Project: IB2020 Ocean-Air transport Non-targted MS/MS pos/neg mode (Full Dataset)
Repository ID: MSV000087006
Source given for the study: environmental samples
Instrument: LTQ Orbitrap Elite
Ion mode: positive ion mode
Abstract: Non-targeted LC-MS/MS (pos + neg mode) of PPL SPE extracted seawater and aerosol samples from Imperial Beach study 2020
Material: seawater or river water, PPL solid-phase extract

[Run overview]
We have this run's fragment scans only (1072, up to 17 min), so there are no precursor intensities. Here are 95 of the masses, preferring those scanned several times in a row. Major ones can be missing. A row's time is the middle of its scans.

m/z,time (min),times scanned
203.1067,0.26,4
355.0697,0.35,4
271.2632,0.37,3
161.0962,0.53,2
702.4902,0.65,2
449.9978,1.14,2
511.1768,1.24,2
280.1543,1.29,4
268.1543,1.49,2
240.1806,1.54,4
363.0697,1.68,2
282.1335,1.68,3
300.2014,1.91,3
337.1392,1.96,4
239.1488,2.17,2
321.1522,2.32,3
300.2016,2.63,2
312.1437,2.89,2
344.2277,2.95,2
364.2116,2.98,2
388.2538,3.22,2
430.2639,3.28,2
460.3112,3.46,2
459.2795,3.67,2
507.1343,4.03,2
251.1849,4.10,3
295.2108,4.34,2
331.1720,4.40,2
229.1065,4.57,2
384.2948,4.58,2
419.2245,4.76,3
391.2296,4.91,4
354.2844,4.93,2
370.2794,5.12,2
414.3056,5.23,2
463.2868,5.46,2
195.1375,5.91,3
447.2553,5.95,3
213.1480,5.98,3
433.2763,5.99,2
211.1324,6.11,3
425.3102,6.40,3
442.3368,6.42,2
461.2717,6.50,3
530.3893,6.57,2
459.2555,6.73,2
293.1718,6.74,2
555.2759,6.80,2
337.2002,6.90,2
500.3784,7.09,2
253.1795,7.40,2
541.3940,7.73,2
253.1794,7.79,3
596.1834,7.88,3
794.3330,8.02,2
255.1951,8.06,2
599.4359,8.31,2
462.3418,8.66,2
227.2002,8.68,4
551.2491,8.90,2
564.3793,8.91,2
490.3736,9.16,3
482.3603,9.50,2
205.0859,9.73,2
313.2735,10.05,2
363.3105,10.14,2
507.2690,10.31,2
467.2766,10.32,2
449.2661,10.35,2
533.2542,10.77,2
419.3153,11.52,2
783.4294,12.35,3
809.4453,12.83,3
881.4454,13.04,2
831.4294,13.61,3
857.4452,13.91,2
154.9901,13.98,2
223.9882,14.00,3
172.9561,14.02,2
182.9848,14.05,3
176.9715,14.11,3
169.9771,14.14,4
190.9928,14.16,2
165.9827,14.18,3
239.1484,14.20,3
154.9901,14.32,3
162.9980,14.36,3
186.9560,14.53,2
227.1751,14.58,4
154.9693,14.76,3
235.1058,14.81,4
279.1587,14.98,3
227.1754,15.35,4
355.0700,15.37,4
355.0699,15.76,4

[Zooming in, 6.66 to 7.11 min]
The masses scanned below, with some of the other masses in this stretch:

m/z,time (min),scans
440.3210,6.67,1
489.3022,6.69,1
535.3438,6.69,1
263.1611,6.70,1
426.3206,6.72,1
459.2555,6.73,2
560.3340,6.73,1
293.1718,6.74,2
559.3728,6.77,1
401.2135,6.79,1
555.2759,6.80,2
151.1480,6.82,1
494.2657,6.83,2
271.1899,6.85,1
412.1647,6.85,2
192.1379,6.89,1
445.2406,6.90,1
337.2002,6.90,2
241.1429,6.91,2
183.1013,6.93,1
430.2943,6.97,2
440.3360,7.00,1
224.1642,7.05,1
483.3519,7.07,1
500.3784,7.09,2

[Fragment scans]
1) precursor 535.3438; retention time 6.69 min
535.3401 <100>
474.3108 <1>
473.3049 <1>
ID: Best ion formula, uncertain: C25H52NaO10+. Another ion of the same compound would help confirm this.

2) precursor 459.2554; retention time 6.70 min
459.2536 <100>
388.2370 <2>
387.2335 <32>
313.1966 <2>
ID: Formula candidates: C27H39O4S+, score 0.15.

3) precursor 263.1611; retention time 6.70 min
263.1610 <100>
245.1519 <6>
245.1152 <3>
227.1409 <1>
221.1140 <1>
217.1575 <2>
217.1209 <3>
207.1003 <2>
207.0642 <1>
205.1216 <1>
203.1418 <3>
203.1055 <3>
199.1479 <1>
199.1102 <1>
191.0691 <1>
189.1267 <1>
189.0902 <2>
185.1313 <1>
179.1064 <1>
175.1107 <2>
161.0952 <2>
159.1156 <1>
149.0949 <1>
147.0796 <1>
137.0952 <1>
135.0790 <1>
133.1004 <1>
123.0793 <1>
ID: Losses from the precursor: C3H6 to 221.1140. Low-mass fragments fit 159.1156 C12H15+, 137.0952 C9H13O+.

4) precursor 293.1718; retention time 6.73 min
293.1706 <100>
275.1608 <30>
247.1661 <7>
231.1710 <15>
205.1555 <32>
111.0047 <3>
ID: C15H26NaO4+; most likely C15H26O4 as [M+Na]+. No structure assigned.
Peaks:
  111.0047 C3H4NaO3+
  205.1555 C12H22NaO+
  231.1710 C14H24NaO+
  247.1661 C14H24NaO2+
  275.1608 C15H24NaO3+
  293.1706 C15H26NaO4+ (precursor)

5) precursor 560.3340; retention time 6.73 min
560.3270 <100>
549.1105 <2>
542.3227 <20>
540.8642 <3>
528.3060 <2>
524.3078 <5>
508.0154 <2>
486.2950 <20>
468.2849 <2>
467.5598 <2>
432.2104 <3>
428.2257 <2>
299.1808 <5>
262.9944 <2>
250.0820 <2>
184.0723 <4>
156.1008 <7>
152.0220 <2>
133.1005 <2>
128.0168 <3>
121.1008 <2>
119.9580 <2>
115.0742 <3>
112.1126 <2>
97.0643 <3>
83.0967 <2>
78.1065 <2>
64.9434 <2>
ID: Formula candidates: C33H47NNaO5+, score 0.15. Losses from the precursor: H2O to 542.3227, CH4O to 528.3060. Low-mass fragments fit 156.1008 C8H14NO2+, 133.1005 C10H13+, 121.1008 C9H13+, 97.0643 C6H9O+.

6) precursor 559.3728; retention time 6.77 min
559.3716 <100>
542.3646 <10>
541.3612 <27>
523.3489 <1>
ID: Best ion formula, uncertain: C32H51N2O6+.
Candidates for C32H50N2O6 [M+H]+, with the chance of each:
  CC1CC(C)CC(C)C(O)C(C#N)=CC=CCC(C2CCCC2C(=O)N2CCOCC2)OC(=O)CC(O)C(C)C1, p=0.12
  CC1(C)CC(C(CC(=O)O)NC(=O)CON=C2C=C3CCC4C(CCC5(C)C4CCC5(C)O)C3(C)CC2)CCO1, p=0.04
  not listed, p=0.84
Peaks:
  523.3489 C32H47N2O4+
  541.3612 C32H49N2O5+
  559.3716 C32H51N2O6+ (precursor)

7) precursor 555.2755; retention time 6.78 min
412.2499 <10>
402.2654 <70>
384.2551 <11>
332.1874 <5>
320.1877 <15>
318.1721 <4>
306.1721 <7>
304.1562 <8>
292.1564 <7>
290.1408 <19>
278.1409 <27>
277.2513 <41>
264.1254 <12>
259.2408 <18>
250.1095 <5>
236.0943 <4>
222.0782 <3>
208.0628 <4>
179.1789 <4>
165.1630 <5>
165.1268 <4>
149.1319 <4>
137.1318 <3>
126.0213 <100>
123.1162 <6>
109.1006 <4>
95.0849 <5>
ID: C24H47N2O8S2+; most likely C24H46N2O8S2 as [M+H]+. No structure assigned.
Peaks:
  95.0849 C7H11+
  123.1162 C9H15+
  126.0213 C2H8NO3S+
  165.1630 C12H21+
  179.1789 C13H23+
  208.0628 C7H14NO4S+
  250.1095 C10H20NO4S+
  259.2408 C19H31+
  264.1254 C11H22NO4S+
  277.2513 C19H33O+
  278.1409 C12H24NO4S+
  290.1408 C13H24NO4S+
  292.1564 C13H26NO4S+
  304.1562 C14H26NO4S+
  306.1721 C14H28NO4S+
  318.1721 C15H28NO4S+
  320.1877 C15H30NO4S+
  332.1874 C16H30NO4S+
  384.2551 C21H38NO3S+
  402.2654 C21H40NO4S+
  412.2499 C22H38NO4S+

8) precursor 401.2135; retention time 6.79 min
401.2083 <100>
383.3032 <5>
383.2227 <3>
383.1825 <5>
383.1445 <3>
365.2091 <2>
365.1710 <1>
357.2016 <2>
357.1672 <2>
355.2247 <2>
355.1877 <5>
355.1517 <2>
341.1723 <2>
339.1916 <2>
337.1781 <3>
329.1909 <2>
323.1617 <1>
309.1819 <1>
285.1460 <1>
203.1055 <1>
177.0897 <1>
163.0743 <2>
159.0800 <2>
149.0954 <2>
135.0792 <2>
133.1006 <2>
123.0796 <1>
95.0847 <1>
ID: Low-mass fragments fit 149.0954 C10H13O+, 133.1006 C10H13+, 123.0796 C8H11O+, 95.0847 C7H11+.

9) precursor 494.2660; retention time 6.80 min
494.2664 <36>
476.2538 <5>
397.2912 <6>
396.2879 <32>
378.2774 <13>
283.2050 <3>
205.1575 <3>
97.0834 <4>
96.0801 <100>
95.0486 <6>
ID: Formula candidates: C27H41ClNO5+, score 0.08. Losses from the precursor: H3PO4 to 396.2879. Low-mass fragments fit 96.0801 C6H10N+, 95.0486 C6H7O+.

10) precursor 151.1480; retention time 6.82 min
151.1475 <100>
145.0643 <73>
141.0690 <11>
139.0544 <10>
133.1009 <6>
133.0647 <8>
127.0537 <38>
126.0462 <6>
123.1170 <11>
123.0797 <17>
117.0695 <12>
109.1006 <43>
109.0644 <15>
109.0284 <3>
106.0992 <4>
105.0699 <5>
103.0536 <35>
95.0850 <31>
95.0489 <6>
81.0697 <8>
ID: Ion formula C11H19+; adduct and structure open.

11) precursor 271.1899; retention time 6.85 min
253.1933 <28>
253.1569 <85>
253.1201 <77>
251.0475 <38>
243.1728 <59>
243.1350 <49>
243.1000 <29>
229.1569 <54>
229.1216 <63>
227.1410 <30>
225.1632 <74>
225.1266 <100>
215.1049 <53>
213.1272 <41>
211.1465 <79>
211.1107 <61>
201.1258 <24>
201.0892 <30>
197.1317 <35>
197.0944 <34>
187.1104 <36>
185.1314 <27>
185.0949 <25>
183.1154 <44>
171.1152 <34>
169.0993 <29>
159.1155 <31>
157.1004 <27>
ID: Ion formula C15H27O4+; adduct and structure open. A better scan would help confirm this.

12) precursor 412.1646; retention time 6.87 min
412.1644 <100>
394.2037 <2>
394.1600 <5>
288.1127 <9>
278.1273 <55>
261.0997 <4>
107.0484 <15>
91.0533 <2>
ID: Coelenteramide, C25H21N3O3, [M+H]+, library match (level 2). SMILES C(c1ccccc1)c1nc(-c2ccc(O)cc2)cnc1N=C(O)Cc1ccc(O)cc1.
Peaks:
  91.0533 C7H7+ benzyl/tropylium
  107.0484 C7H7O+ hydroxybenzyl
  278.1273 C17H16N3O+
  288.1127 C18H14N3O+
  412.1644 C25H22N3O3+ (precursor)

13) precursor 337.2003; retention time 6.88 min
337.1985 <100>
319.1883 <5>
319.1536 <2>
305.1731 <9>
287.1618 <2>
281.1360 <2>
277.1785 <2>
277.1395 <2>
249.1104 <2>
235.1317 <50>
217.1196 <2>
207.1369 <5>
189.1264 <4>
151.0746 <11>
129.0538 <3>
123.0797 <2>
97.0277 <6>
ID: Ion formula C19H29O5+; adduct and structure open.
Peaks:
  97.0277 C5H5O2+
  129.0538 C6H9O3+
  151.0746 C9H11O2+
  189.1264 C13H17O+
  207.1369 C13H19O2+
  235.1317 C14H19O3+
  249.1104 C14H17O4+
  287.1618 C18H23O3+
  305.1731 C18H25O4+
  319.1883 C19H27O4+
  337.1985 C19H29O5+ (precursor)

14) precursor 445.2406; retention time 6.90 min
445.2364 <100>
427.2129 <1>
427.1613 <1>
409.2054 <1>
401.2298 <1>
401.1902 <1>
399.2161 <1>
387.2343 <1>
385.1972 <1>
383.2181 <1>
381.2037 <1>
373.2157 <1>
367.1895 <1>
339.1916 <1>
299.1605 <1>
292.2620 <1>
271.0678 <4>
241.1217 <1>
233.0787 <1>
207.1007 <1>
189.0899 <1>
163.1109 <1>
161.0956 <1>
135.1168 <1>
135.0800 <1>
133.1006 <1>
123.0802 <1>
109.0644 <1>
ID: Best ion formula, uncertain: C20H38NaO9+. Another ion of the same compound would help confirm this.

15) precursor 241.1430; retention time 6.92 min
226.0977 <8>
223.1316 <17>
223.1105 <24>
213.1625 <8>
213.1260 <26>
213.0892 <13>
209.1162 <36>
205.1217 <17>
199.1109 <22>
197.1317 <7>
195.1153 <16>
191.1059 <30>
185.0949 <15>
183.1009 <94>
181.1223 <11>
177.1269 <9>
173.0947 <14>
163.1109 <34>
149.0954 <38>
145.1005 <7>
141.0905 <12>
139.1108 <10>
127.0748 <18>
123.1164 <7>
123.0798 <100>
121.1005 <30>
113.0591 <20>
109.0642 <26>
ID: C13H21O4+; most likely C13H20O4 as [M+H]+. No structure assigned.
Peaks:
  109.0642 C7H9O+
  113.0591 C6H9O2+
  121.1005 C9H13+
  123.0798 C8H11O+
  123.1164 C9H15+
  127.0748 C7H11O2+
  139.1108 C9H15O+
  141.0905 C8H13O2+
  145.1005 C11H13+
  149.0954 C10H13O+
  163.1109 C11H15O+
  173.0947 C12H13O+
  177.1269 C12H17O+
  181.1223 C11H17O2+
  183.1009 C10H15O3+
  191.1059 C12H15O2+
  205.1217 C13H17O2+
  209.1162 C12H17O3+
  223.1316 C13H19O3+

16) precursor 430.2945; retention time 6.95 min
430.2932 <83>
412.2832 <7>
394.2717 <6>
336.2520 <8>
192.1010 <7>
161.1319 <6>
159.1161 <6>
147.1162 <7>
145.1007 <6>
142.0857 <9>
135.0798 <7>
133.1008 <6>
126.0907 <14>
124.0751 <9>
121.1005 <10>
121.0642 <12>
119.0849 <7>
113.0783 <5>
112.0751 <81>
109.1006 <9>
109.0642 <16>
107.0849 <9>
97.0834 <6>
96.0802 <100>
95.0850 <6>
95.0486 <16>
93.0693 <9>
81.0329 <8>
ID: Ion formula C26H40NO4+; adduct and structure open.
Peaks:
  81.0329 C5H5O+
  93.0693 C7H9+
  95.0486 C6H7O+
  95.0850 C7H11+
  96.0802 C6H10N+
  107.0849 C8H11+
  109.0642 C7H9O+
  109.1006 C8H13+
  112.0751 C6H10NO+
  119.0849 C9H11+
  121.0642 C8H9O+
  121.1005 C9H13+
  124.0751 C7H10NO+
  126.0907 C7H12NO+
  133.1008 C10H13+
  135.0798 C9H11O+
  142.0857 C7H12NO2+
  145.1007 C11H13+
  147.1162 C11H15+
  159.1161 C12H15+
  161.1319 C12H17+
  192.1010 C11H14NO2+
  336.2520 C20H34NO3+
  394.2717 C26H36NO2+
  412.2832 C26H38NO3+
  430.2932 C26H40NO4+ (precursor)

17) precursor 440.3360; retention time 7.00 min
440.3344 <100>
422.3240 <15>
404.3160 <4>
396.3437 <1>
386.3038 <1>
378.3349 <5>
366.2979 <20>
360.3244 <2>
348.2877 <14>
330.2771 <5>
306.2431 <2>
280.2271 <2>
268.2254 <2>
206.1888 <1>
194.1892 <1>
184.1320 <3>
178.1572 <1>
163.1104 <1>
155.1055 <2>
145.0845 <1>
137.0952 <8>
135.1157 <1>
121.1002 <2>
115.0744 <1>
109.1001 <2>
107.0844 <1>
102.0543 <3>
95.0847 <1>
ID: Ion formula C25H46NO5+; adduct and structure open.
Peaks:
  95.0847 C7H11+
  102.0543 C4H8NO2+
  107.0844 C8H11+
  109.1001 C8H13+
  115.0744 C6H11O2+
  121.1002 C9H13+
  135.1157 C10H15+
  137.0952 C9H13O+
  145.0845 C7H13O3+
  155.1055 C9H15O2+
  163.1104 C11H15O+
  178.1572 C12H20N+
  184.1320 C10H18NO2+
  194.1892 C13H24N+
  206.1888 C14H24N+
  268.2254 C16H30NO2+
  330.2771 C22H36NO+
  348.2877 C22H38NO2+
  360.3244 C24H42NO+
  366.2979 C22H40NO3+
  378.3349 C24H44NO2+
  386.3038 C25H40NO2+
  422.3240 C25H44NO4+
  440.3344 C25H46NO5+ (precursor)

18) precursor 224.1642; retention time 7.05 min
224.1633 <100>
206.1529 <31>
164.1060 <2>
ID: C13H22NO2+; most likely C13H21NO2 as [M+H]+. No structure assigned.
Peaks:
  164.1060 C10H14NO+
  206.1529 C13H20NO+
  224.1633 C13H22NO2+ (precursor)

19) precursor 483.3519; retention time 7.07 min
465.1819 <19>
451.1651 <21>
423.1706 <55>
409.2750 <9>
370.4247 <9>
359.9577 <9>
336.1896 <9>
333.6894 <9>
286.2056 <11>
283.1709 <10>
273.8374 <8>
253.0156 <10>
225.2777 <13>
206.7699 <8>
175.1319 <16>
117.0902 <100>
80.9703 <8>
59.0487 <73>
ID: Likely PPG (8), CC(O)COC(C)COC(C)COC(C)COC(C)COC(C)COC(C)COC(C)CO (C24H50O9, [M+H]+).
Candidates for C24H50O9 [M+H]+, with the chance of each:
  PPG (8), CC(O)COC(C)COC(C)COC(C)COC(C)COC(C)COC(C)COC(C)CO, p=0.77
  CC(O)COC(C)COC(C)COC(C)COCC(C)OCC(C)OCC(C)OCC(C)O, p=0.13
  not listed, p=0.10
Peaks:
  59.0487 C3H7O+
  117.0902 C6H13O2+
  175.1319 C9H19O3+

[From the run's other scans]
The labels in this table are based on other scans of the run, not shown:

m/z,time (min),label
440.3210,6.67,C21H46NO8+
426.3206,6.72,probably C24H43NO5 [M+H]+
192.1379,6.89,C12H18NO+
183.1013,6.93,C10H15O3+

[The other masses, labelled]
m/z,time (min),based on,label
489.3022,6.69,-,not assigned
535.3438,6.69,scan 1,tentatively C25H52NaO10+
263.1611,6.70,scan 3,not assigned
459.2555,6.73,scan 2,not assigned
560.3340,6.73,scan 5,not assigned
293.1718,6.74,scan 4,probably C15H26O4 [M+Na]+
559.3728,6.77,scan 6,tentatively C32H51N2O6+
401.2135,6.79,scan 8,not assigned
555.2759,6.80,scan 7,probably C24H46N2O8S2 [M+H]+
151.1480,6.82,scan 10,probably C11H19+
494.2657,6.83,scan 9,not assigned
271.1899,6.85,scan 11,probably C15H27O4+
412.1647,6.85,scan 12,"putatively Coelenteramide, C25H21N3O3 [M+H]+"
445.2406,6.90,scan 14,tentatively C20H38NaO9+
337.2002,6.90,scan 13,C19H29O5+
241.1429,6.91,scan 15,probably C13H20O4 [M+H]+
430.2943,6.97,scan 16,C26H40NO4+
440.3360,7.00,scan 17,C25H46NO5+
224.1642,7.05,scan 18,probably C13H21NO2 [M+H]+
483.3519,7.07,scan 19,"likely PPG (8), C24H50O9 [M+H]+, usually a lab contaminant"
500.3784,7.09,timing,"probably [M+NH4]+ of the molecule that gives 483.3519 (likely PPG (8)), usually a lab contaminant"

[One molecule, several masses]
- At 7.07 min, 2 masses probably come from one molecule, likely PPG (8) (C24H50O9), usually a lab contaminant: 483.3519 [M+H]+ and 500.3784 [M+NH4]+.